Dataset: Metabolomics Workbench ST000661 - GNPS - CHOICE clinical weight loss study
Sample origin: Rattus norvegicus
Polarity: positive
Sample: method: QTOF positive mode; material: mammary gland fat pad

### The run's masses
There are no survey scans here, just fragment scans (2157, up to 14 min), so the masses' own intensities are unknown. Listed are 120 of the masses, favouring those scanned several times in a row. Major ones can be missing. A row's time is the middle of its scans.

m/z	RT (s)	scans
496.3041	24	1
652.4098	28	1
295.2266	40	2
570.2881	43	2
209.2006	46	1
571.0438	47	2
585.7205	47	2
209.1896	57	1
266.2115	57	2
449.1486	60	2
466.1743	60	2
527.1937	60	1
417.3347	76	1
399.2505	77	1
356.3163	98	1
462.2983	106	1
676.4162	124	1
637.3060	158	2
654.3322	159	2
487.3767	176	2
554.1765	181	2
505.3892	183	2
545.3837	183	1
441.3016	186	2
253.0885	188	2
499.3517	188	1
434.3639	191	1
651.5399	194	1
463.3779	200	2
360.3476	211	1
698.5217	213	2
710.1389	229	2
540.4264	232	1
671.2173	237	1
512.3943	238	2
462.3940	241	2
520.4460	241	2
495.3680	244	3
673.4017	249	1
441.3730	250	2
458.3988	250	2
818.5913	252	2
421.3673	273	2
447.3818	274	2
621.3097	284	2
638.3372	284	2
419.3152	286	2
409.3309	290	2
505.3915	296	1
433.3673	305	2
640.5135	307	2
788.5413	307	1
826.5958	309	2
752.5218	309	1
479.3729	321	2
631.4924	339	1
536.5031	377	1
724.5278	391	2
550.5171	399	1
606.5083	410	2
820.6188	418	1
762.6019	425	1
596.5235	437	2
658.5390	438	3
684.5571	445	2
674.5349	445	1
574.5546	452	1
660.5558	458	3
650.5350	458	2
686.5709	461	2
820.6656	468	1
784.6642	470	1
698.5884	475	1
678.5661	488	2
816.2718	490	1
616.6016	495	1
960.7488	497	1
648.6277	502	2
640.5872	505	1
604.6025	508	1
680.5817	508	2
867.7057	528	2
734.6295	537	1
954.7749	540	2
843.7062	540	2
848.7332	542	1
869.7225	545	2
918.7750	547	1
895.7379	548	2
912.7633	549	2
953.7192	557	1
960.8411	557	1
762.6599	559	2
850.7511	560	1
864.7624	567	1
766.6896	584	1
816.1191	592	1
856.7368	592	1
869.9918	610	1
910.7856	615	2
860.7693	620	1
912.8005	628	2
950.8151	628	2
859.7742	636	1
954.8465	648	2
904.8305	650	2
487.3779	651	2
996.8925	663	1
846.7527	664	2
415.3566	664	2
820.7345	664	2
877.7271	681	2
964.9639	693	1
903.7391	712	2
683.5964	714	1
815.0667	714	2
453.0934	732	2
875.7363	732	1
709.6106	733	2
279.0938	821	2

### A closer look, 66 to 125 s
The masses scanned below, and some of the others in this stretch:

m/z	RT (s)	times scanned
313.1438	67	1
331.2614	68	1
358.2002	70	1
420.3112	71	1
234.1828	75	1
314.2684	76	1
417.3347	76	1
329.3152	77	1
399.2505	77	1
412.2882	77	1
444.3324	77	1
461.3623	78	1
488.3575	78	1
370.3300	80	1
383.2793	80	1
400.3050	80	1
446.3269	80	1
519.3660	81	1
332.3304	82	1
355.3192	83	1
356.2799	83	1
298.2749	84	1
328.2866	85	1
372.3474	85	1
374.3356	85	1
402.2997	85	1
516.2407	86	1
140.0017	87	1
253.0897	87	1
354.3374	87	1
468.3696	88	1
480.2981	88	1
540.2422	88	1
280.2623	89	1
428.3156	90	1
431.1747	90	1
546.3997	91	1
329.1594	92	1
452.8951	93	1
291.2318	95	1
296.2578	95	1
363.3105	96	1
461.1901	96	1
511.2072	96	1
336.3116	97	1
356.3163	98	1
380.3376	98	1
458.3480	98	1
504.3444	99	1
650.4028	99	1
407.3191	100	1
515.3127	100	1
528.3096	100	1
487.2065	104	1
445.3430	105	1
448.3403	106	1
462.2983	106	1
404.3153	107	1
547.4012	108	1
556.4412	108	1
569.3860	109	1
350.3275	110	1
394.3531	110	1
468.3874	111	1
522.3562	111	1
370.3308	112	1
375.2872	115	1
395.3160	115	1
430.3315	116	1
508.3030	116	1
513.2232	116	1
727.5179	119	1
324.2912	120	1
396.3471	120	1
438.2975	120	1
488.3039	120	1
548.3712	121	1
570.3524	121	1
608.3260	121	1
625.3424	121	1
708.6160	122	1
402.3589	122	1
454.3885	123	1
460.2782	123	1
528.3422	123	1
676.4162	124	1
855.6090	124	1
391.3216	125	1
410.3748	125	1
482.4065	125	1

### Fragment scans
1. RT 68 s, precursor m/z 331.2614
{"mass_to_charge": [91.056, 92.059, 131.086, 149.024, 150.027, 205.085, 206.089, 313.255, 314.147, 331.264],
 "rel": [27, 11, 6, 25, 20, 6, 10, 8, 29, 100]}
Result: Best ion formula, uncertain: C22H35O2+. A better scan would help confirm this.

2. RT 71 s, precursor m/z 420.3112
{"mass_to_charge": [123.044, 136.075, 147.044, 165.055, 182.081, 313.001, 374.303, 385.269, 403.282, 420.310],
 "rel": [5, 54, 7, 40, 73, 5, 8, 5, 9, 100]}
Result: [M+H]+ of C25H41NO4; probably Tyr-C16:0, CCCCCCCCCCCCCCCC(=O)NC(Cc1ccc(O)cc1)C(=O)O or a near isomer. Confidence 0.80. Class: Carboxylic acids and derivatives.
Fragment ions: 123.044 C7H7O2+ | 136.075 C8H10NO+ | 147.044 C9H7O2+ | 165.055 C9H9O3+ | 182.081 C9H12NO3+ | 420.310 C25H42NO4+ (precursor)

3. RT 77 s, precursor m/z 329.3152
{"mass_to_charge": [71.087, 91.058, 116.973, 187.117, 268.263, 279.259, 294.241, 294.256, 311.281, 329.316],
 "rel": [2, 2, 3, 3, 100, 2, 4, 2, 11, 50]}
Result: Best ion formula, uncertain: C19H41N2O2+. Confidence 0.71.
Fragment ions: 268.263 C17H34NO+ (C2H7NO lost) | 329.316 C19H41N2O2+ (precursor)
Possible structures for C19H40N2O2 [M+H]+ (probability): N,N-dimethyl-3-(tetradecanoylamino)propan-1-amine oxide, CCCCCCCCCCCCCC(=O)NCCC[N+](C)(C)[O-] (28%) | 6-(2-hydroxyethylamino)-N-undecylhexanamide, CCCCCCCCCCCNC(=O)CCCCCNCCO (3%) | something else (69%)

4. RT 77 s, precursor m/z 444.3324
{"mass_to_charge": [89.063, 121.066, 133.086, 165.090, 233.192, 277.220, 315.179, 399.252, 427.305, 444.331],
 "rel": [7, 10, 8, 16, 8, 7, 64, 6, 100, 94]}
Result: Tentatively CC(C)(C)CC(C)(C)c1ccc(OCCOCCOCCOCCOCCO)cc1 (C24H42O6, [M+NH4]+). A better scan would help confirm this. Confidence 0.53.
Fragment ions: 233.192 C16H25O+ | 315.179 C16H27O6+ | 427.305 C24H43O6+ (NH3 lost) | 444.331 C24H46NO6+ (precursor)
Possible structures for C24H42O6 [M+NH4]+ (probability): CC(C)(C)CC(C)(C)c1ccc(OCCOCCOCCOCCOCCO)cc1 (53%) | CCCCCC(C)(C)c1ccc(OCCOCCOCCOCCOCCO)cc1 (4%) | something else (43%)

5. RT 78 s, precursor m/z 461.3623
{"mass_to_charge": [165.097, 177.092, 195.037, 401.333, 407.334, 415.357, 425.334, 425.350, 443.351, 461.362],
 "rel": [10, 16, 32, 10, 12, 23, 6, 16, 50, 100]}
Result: C29H49O4+; most likely C29H48O4 as [M+H]+. No structure assigned. Confidence 0.74.
Fragment ions: 177.092 C11H13O2+ | 415.357 C28H47O2+ (CH2O2 lost) | 443.351 C29H47O3+ (H2O lost) | 461.362 C29H49O4+ (precursor)
Possible structures for C29H48O4 [M+H]+ (probability): Leiwansterol A, CCC(CCC(C)C1CC(O)C2=C3C(=O)CC4CC(O)CCC4(C)C3(O)CCC21C)C(C)C (16%) | CCC(CCC(C)C1CCC2C3C4OCC5(CCC(O)CC5(O)C4=O)C3CCC12C)C(C)C (6%) | CC(C)CCCC(C)C1CCC2C3CC(=O)C4CC(O)CC(CC(=O)O)C4(C)C3CCC12C (4%) | something else (74%)

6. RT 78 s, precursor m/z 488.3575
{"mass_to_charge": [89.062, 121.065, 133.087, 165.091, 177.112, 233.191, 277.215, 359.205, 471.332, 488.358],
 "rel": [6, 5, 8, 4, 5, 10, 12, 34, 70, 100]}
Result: Likely CC(C)(C)CC(C)(C)c1ccc(OCCOCCOCCOCCOCCOCCO)cc1 (C26H46O7, [M+NH4]+). Confidence 0.78. Class: Benzene and substituted derivatives.
Fragment ions: 121.065 C8H9O+ | 165.091 C10H13O2+ | 233.191 C16H25O+ (piece *CCOc1ccc(C(C)(C)CC(C)(C)C)cc1) | 359.205 C18H31O7+ (piece *c1ccc(OCCOCCOCCOCCOCCOCCO)cc1) | 471.332 C26H47O7+ (NH3 lost) | 488.358 C26H50NO7+ (precursor)
Possible structures for C26H46O7 [M+NH4]+ (probability): CC(C)(C)CC(C)(C)c1ccc(OCCOCCOCCOCCOCCOCCO)cc1 (78%) | something else (22%)

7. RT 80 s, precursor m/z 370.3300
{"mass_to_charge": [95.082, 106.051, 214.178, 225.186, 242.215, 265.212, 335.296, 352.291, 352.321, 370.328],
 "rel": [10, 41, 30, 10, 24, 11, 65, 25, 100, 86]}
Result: Ranked ion formulas (unconfirmed): C22H44NO3+, score 0.95. If right, neutral C22H43NO3, [M+H]+. If C22H44NO3+: peaks explained: 352.321 C22H42NO2+, 335.296 C22H39O2+, 225.186 C14H25O2+, 106.051 C3H8NO3+. Mass differences fit H2O to 352.321.

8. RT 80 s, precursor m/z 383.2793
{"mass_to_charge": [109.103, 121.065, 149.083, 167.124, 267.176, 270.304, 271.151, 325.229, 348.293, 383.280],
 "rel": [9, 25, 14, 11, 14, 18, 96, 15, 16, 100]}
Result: Composition C22H39O5+; not identified further. Another ion of the same compound would help confirm this.

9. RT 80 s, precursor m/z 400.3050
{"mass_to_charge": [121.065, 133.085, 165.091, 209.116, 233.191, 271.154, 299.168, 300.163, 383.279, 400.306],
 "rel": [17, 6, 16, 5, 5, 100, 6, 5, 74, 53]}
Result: Tentatively Triton X-45(n=4), CC(C)(C)CC(C)(C)c1ccc(OCCOCCOCCOCCO)cc1 (C22H38O5, [M+NH4]+). Confidence 0.69. Class: Benzene and substituted derivatives.
Fragment ions: 121.065 C8H9O+ | 165.091 C10H13O2+ | 271.154 C14H23O5+ | 383.279 C22H39O5+ (NH3 lost) | 400.306 C22H42NO5+ (precursor)
Possible structures for C22H38O5 [M+NH4]+ (probability): Triton X-45(n=4), CC(C)(C)CC(C)(C)c1ccc(OCCOCCOCCOCCO)cc1 (69%) | CCCCCC(C)(C)c1ccc(OCCOCCOCCOCCO)cc1 (3%) | something else (28%)

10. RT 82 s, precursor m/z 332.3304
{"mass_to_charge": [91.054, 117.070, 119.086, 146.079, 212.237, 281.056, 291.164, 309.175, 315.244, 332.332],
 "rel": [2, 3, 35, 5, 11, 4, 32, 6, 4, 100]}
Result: Composition C23H42N+; not identified further.

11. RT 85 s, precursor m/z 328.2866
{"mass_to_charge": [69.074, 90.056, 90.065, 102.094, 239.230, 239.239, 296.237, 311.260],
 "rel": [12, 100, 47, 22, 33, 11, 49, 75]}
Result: Best ion formula, uncertain: C19H38NO3+. A better scan would help confirm this. Confidence 0.66.
Fragment ions: 90.056 C3H8NO2+ | 239.239 C16H31O+ (C3H7NO2 lost) | 311.260 C19H35O3+ (NH3 lost)
Possible structures (probability): Ala-C16:0, CCCCCCCCCCCCCCCC(=O)NC(C)C(=O)O as [M+H]+ (12%) | Majoranolide, CCCCCCCCCCCCCC=C1CC(O)COC1=O as [M+NH4]+ (3%) | something else (85%)

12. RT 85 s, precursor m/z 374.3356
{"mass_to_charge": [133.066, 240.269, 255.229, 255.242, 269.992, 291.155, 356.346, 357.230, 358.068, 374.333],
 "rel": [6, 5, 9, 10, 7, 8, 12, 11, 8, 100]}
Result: No annotation.

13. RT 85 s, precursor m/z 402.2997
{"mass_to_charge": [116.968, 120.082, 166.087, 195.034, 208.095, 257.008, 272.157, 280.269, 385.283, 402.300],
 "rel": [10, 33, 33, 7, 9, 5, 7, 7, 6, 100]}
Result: Likely the lipid FA 16:1 amide of phenylalanine (C25H39NO3, [M+H]+). Confidence 0.76.
Fragment ions: 120.082 C8H10N+ | 166.087 C9H12NO2+ | 402.300 C25H40NO3+ (precursor)

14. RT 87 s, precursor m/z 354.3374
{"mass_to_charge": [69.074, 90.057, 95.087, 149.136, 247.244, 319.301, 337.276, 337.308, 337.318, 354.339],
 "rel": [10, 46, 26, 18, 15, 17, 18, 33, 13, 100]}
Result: Best ion formula, uncertain: C22H44NO2+.

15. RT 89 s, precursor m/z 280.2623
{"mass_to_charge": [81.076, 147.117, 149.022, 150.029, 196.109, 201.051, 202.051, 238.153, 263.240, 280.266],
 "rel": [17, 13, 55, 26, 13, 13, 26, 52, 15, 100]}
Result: Best ion formula, uncertain: C18H34NO+.

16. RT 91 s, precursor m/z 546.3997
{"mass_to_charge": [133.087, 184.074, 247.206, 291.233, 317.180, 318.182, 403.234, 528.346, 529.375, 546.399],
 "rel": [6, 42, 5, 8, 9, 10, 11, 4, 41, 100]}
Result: Mass differences fit NH3 to 529.375. Low-mass fragments fit 133.087 C6H13O3+.

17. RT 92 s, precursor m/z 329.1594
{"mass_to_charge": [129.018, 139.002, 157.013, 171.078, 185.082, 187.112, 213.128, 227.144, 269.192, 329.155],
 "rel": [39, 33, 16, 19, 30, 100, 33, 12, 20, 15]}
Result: Ranked ion formulas (unconfirmed): C16H25O7+, score 0.61. If right, neutral C16H24O7, [M+H]+. If C16H25O7+: fragments: 213.128 C15H17O+, 187.112 C13H15O+, 185.082 C9H13O4+, 157.013 C6H5O5+, 129.018 C5H5O4+.

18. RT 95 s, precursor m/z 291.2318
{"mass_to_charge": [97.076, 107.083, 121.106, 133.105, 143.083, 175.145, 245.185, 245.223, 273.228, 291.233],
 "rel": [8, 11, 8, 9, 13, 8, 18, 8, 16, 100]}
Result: Composition C19H31O2+; not identified further.

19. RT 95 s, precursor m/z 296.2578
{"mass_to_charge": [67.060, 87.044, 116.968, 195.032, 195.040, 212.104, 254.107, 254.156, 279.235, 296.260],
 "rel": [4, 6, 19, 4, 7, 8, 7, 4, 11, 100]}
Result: Best ion formula, uncertain: C18H34NO2+. A better scan would help confirm this.

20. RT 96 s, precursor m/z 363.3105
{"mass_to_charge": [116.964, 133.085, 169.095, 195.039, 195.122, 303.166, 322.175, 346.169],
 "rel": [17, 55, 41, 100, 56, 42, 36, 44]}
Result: Best ion formula, uncertain: C20H43O5+.

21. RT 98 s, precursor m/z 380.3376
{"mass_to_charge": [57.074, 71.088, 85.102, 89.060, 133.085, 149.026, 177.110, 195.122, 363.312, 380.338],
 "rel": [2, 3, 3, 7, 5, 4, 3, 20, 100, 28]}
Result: [M+NH4]+ of C20H42O5; probably 3,6,9,12-Tetraoxatetracosan-1-ol, CCCCCCCCCCCCOCCOCCOCCOCCO or a near isomer. Confidence 0.82. Class: Organooxygen compounds.
Fragment ions: 195.122 C8H19O5+ | 363.312 C20H43O5+ (NH3 lost) | 380.338 C20H46NO5+ (precursor)

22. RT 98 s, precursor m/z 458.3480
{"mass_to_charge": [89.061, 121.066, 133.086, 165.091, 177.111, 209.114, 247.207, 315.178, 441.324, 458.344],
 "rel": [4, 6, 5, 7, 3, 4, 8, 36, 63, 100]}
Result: Mass differences fit NH3 to 441.324. Low-mass fragments fit 121.066 C8H9O+.

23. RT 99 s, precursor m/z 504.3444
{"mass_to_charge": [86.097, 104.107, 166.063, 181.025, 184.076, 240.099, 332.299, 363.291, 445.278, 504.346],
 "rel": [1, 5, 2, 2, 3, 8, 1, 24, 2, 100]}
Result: A weak lead: LPC O-18:3, C26H50NO6P, [M+H]+. Confidence 0.64.
Fragment ions: 86.097 C5H12N+ | 104.107 C5H14NO+ | 166.063 C5H13NO3P+ | 184.076 C12H10NO+ | 240.099 C8H19NO5P+ | 363.291 C23H39O3+ | 504.346 C26H51NO6P+ (precursor)

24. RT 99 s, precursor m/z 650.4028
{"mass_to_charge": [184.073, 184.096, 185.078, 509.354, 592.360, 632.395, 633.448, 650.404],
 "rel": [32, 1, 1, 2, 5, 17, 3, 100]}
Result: C32H61NO10P+; most likely C32H60NO10P as [M+H]+. No structure assigned. Confidence 0.82. Class: Glycerophospholipids.
Fragment ions: 184.073 C5H15NO4P+ | 592.360 C29H55NO9P+ (C3H6O lost) | 632.395 C32H59NO9P+ (H2O lost) | 650.404 C32H61NO10P+ (precursor)

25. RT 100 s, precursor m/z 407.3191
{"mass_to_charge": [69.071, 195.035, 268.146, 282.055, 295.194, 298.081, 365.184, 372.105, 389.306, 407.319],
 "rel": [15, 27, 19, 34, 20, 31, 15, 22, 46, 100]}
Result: Low-mass fragments fit 69.071 C5H9+.

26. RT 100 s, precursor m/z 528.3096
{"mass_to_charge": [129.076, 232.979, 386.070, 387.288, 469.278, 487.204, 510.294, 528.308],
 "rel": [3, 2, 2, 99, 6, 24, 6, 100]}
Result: lysophosphatidylethanolamine; LPE 22:5; C27H46NO7P; [M+H]+. Double-bond position and branching are not determined.
Fragment ions: 387.288 C25H39O3+ | 528.308 C27H47NO7P+ (precursor)

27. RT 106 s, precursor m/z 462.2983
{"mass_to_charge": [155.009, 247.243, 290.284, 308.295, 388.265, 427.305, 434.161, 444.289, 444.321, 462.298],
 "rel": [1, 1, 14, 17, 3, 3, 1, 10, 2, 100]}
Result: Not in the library, but it fragments like LPE O-18:2 offset by -2.0157 = -H2. So [M+H]+ of C23H44NO6P. The link is tentative.
Fragment ions: 308.295 C20H38NO+ | 462.298 C23H45NO6P+ (precursor)

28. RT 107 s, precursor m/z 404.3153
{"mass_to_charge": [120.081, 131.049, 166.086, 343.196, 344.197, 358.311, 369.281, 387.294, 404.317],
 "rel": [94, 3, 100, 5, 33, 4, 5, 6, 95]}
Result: Putatively Phe-C16:0 (C25H41NO3, [M+H]+): CCCCCCCCCCCCCCCC(=O)NC(Cc1ccccc1)C(=O)O The spectrum does not separate it from FA 16:0 amide of phenylalanine.
Fragment ions: 120.081 C8H10N+ | 131.049 C9H7O+ | 166.086 C9H12NO2+ | 404.317 C25H42NO3+ (precursor)

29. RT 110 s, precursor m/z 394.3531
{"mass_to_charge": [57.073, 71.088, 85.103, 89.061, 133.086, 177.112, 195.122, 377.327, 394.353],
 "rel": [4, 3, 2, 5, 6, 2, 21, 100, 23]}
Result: C21H48NO5+; most likely C21H44O5 as [M+NH4]+. No structure assigned. Confidence 0.92. Class: Organooxygen compounds.
Fragment ions: 195.122 C8H19O5+ | 377.327 C21H45O5+ (NH3 lost) | 394.353 C21H48NO5+ (precursor)
Possible structures for C21H44O5 [M+NH4]+ (probability): 2-[2-[2-(2-tridecoxyethoxy)ethoxy]ethoxy]ethanol, CCCCCCCCCCCCCOCCOCCOCCOCCO (26%) | 2-[2-[2-[2-(11-methyldodecoxy)ethoxy]ethoxy]ethoxy]ethanol, CC(C)CCCCCCCCCCOCCOCCOCCOCCO (3%) | something else (71%)

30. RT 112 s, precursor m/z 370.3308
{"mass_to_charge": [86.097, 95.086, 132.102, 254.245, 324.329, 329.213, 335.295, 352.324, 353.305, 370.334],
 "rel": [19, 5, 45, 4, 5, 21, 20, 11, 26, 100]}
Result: C22H44NO3+; most likely C22H43NO3 as [M+H]+. No structure assigned. Confidence 0.96. Class: Carboxylic acids and derivatives.
Fragment ions: 86.097 C5H12N+ | 95.086 C7H11+ | 132.102 C6H14NO2+ | 335.295 C22H39O2+ (H2O + NH3 lost) | 353.305 C22H41O3+ (NH3 lost) | 370.334 C22H44NO3+ (precursor)
Possible structures for C22H43NO3 [M+H]+ (probability): Leu-C16:0, CCCCCCCCCCCCCCCC(=O)NC(CC(C)C)C(=O)O (25%) | N-Palmitoyl isoleucine, CCCCCCCCCCCCCCCC(=O)NC(C(=O)O)C(C)CC (6%) | something else (69%)

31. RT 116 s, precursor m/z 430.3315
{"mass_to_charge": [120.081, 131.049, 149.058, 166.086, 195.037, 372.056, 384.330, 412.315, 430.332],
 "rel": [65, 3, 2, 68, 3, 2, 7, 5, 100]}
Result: C27H44NO3+; most likely C27H43NO3 as [M+H]+. No structure assigned. Confidence 0.95. Class: Carboxylic acids and derivatives.
Fragment ions: 120.081 C8H10N+ | 131.049 C9H7O+ | 166.086 C9H12NO2+ | 430.332 C27H44NO3+ (precursor)

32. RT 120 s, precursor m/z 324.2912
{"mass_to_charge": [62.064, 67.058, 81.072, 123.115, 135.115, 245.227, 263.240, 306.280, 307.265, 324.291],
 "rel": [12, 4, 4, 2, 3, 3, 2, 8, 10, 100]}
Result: A weak lead: NAE 18:2, C20H37NO2, [M+H]+.

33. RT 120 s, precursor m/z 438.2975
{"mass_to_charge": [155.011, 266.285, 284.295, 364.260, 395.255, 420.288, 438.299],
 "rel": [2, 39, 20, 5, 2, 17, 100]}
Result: Lipid LPE O-16:1 (C21H44NO6P, [M+H]+), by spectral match. Double-bond position and branching are not determined. (ether lysophosphatidylethanolamine).
Fragment ions: 155.011 C3H8O5P+ | 266.285 C18H36N+ | 284.295 C18H38NO+ | 364.260 C18H39NO4P+ (C3H6O2 lost) | 420.288 C21H43NO5P+ (H2O lost) | 438.299 C21H45NO6P+ (precursor)

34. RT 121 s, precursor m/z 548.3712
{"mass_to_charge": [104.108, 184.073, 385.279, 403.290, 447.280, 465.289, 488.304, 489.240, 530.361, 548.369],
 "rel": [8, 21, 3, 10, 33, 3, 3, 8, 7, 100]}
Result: Level 3: LPC 20:2 | C28H54NO7P | [M+H]+.
Fragment ions: 104.108 C5H14NO+ | 184.073 C5H15NO4P+ | 530.361 C28H53NO6P+ (H2O lost) | 548.369 C28H55NO7P+ (precursor)

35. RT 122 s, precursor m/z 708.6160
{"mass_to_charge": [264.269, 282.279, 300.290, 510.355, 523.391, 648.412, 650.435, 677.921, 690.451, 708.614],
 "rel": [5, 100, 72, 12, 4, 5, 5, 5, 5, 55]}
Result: Ranked ion formulas (unconfirmed): C43H82NO6+, score 0.17.

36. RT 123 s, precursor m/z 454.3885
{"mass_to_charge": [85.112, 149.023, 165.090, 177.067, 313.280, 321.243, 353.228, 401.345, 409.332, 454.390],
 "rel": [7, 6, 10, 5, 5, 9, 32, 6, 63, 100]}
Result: Best ion formula, uncertain: C27H52NO4+. Confidence 0.54.
Fragment ions: 401.345 C27H45O2+ (2 H2O + NH3 lost) | 409.332 C25H45O4+ (C2H7N lost) | 454.390 C27H52NO4+ (precursor)

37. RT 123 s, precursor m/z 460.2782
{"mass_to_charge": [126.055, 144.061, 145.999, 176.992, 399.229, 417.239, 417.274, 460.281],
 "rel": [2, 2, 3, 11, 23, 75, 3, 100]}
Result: Appears at about the same time as scan 33, and the two masses fit one molecule, C21H44NO6P, as [M+H]+ there and [M+Na]+ here. A weak lead: LPE O-16:1, C21H44NO6P, [M+Na]+. Confidence 0.53.
Fragment ions: 145.999 C2H6NNaO3P+ | 176.992 C3H7NaO5P+ | 399.229 C19H37NaO5P+ (C2H7NO lost) | 417.239 C19H39NaO6P+ (C2H5N lost) | 460.281 C21H44NNaO6P+ (precursor)

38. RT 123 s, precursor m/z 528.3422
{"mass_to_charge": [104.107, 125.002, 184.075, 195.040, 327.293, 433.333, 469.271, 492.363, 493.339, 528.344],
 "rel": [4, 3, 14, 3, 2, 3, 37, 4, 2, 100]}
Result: Composition C26H52NNaO6P+; not identified further. Confidence 0.95.
Fragment ions: 104.107 C5H14NO+ | 184.075 C12H10NO+ | 195.040 C4H13NaO5P+ | 469.271 C23H43NaO6P+ (C3H9N lost) | 528.344 C26H52NNaO6P+ (precursor)

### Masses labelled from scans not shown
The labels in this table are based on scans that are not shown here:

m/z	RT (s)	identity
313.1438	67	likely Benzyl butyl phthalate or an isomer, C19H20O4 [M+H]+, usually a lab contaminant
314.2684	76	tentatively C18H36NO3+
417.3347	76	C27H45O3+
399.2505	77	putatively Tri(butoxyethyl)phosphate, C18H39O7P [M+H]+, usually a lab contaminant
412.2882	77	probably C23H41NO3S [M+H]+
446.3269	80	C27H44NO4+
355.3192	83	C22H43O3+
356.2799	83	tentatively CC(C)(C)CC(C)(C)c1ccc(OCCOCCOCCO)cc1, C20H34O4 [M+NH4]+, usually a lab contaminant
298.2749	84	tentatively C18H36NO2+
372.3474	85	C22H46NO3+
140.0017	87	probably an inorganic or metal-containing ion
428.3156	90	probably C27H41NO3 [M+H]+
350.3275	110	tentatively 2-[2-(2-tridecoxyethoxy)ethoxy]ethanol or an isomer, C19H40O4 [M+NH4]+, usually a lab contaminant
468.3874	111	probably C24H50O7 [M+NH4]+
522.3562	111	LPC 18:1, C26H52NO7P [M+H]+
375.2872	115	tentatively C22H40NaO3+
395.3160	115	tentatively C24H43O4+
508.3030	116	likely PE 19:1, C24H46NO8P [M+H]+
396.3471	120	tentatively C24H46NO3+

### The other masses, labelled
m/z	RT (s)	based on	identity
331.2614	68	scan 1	tentatively C22H35O2+
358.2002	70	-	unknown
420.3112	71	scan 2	likely Tyr-C16:0 or an isomer, C25H41NO4 [M+H]+
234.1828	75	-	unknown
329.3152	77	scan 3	tentatively C19H41N2O2+
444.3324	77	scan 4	tentatively CC(C)(C)CC(C)(C)c1ccc(OCCOCCOCCOCCOCCO)cc1, C24H42O6 [M+NH4]+, usually a lab contaminant
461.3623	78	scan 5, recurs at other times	probably C29H48O4 [M+H]+ (perhaps background, or a peak's tail)
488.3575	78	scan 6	likely CC(C)(C)CC(C)(C)c1ccc(OCCOCCOCCOCCOCCOCCO)cc1, C26H46O7 [M+NH4]+, usually a lab contaminant
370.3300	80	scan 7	unknown
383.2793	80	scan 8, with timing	probably [M+H]+ of the molecule that gives 400.3050 (tentatively Triton X-45(n=4)), usually a lab contaminant
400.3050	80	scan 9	tentatively Triton X-45(n=4), C22H38O5 [M+NH4]+, usually a lab contaminant
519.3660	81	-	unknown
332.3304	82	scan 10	probably C23H42N+
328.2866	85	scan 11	tentatively C19H38NO3+
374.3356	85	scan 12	unknown
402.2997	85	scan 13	likely FA 16:1 amide of phenylalanine, C25H39NO3 [M+H]+
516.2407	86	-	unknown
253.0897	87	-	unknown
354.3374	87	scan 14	tentatively C22H44NO2+
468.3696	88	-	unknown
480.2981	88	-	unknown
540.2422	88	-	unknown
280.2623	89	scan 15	tentatively C18H34NO+
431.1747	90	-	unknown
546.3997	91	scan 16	unknown
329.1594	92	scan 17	unknown
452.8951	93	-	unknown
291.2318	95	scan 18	probably C19H31O2+
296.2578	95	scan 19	tentatively C18H34NO2+
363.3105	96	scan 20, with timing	probably [M+H]+ of the molecule that gives 380.3376 (likely 3,6,9,12-Tetraoxatetracosan-1-ol or an isomer), usually a lab contaminant
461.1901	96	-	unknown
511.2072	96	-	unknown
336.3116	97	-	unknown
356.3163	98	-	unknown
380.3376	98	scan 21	likely 3,6,9,12-Tetraoxatetracosan-1-ol or an isomer, C20H42O5 [M+NH4]+, usually a lab contaminant
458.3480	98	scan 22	unknown
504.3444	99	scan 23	tentatively LPC O-18:3, C26H50NO6P [M+H]+
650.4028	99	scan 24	probably C32H60NO10P [M+H]+
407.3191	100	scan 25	unknown
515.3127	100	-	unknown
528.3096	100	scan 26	LPE 22:5, C27H46NO7P [M+H]+
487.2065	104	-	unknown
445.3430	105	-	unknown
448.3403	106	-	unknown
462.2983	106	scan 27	probably C23H44NO6P [M+H]+
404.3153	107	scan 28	putatively Phe-C16:0 or an isomer, C25H41NO3 [M+H]+
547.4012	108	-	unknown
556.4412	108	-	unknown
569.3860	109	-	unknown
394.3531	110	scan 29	probably C21H44O5 [M+NH4]+
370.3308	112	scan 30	probably C22H43NO3 [M+H]+
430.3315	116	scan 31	probably C27H43NO3 [M+H]+
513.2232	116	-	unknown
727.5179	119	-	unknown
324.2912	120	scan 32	tentatively NAE 18:2, C20H37NO2 [M+H]+
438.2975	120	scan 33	putatively LPE O-16:1, C21H44NO6P [M+H]+
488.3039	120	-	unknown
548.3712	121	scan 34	LPC 20:2, C28H54NO7P [M+H]+
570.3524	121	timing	probably [M+Na]+ of the molecule that gives 548.3712 (LPC 20:2)
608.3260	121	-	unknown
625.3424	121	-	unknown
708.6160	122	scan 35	unknown
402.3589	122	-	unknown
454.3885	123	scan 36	tentatively C27H52NO4+
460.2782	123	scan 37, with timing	probably [M+Na]+ of the molecule that gives 438.2975 (putatively LPE O-16:1)
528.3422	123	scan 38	C26H52NNaO6P+
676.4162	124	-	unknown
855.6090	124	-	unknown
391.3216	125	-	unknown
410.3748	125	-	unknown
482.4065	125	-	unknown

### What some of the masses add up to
- At 80 s, 2 masses probably come from one molecule, tentatively Triton X-45(n=4) (C22H38O5), usually a lab contaminant: 400.3050 [M+NH4]+ and 383.2793 [M+H]+.
- At 98 s, 2 masses probably come from one molecule, likely 3,6,9,12-Tetraoxatetracosan-1-ol or an isomer (C20H42O5), usually a lab contaminant: 380.3376 [M+NH4]+ and 363.3105 [M+H]+.
- At 120 s, 2 masses probably come from one molecule, putatively LPE O-16:1 (C21H44NO6P): 438.2975 [M+H]+ and 460.2782 [M+Na]+.
- At 121 s, 2 masses probably come from one molecule, LPC 20:2 (C28H54NO7P): 548.3712 [M+H]+ and 570.3524 [M+Na]+.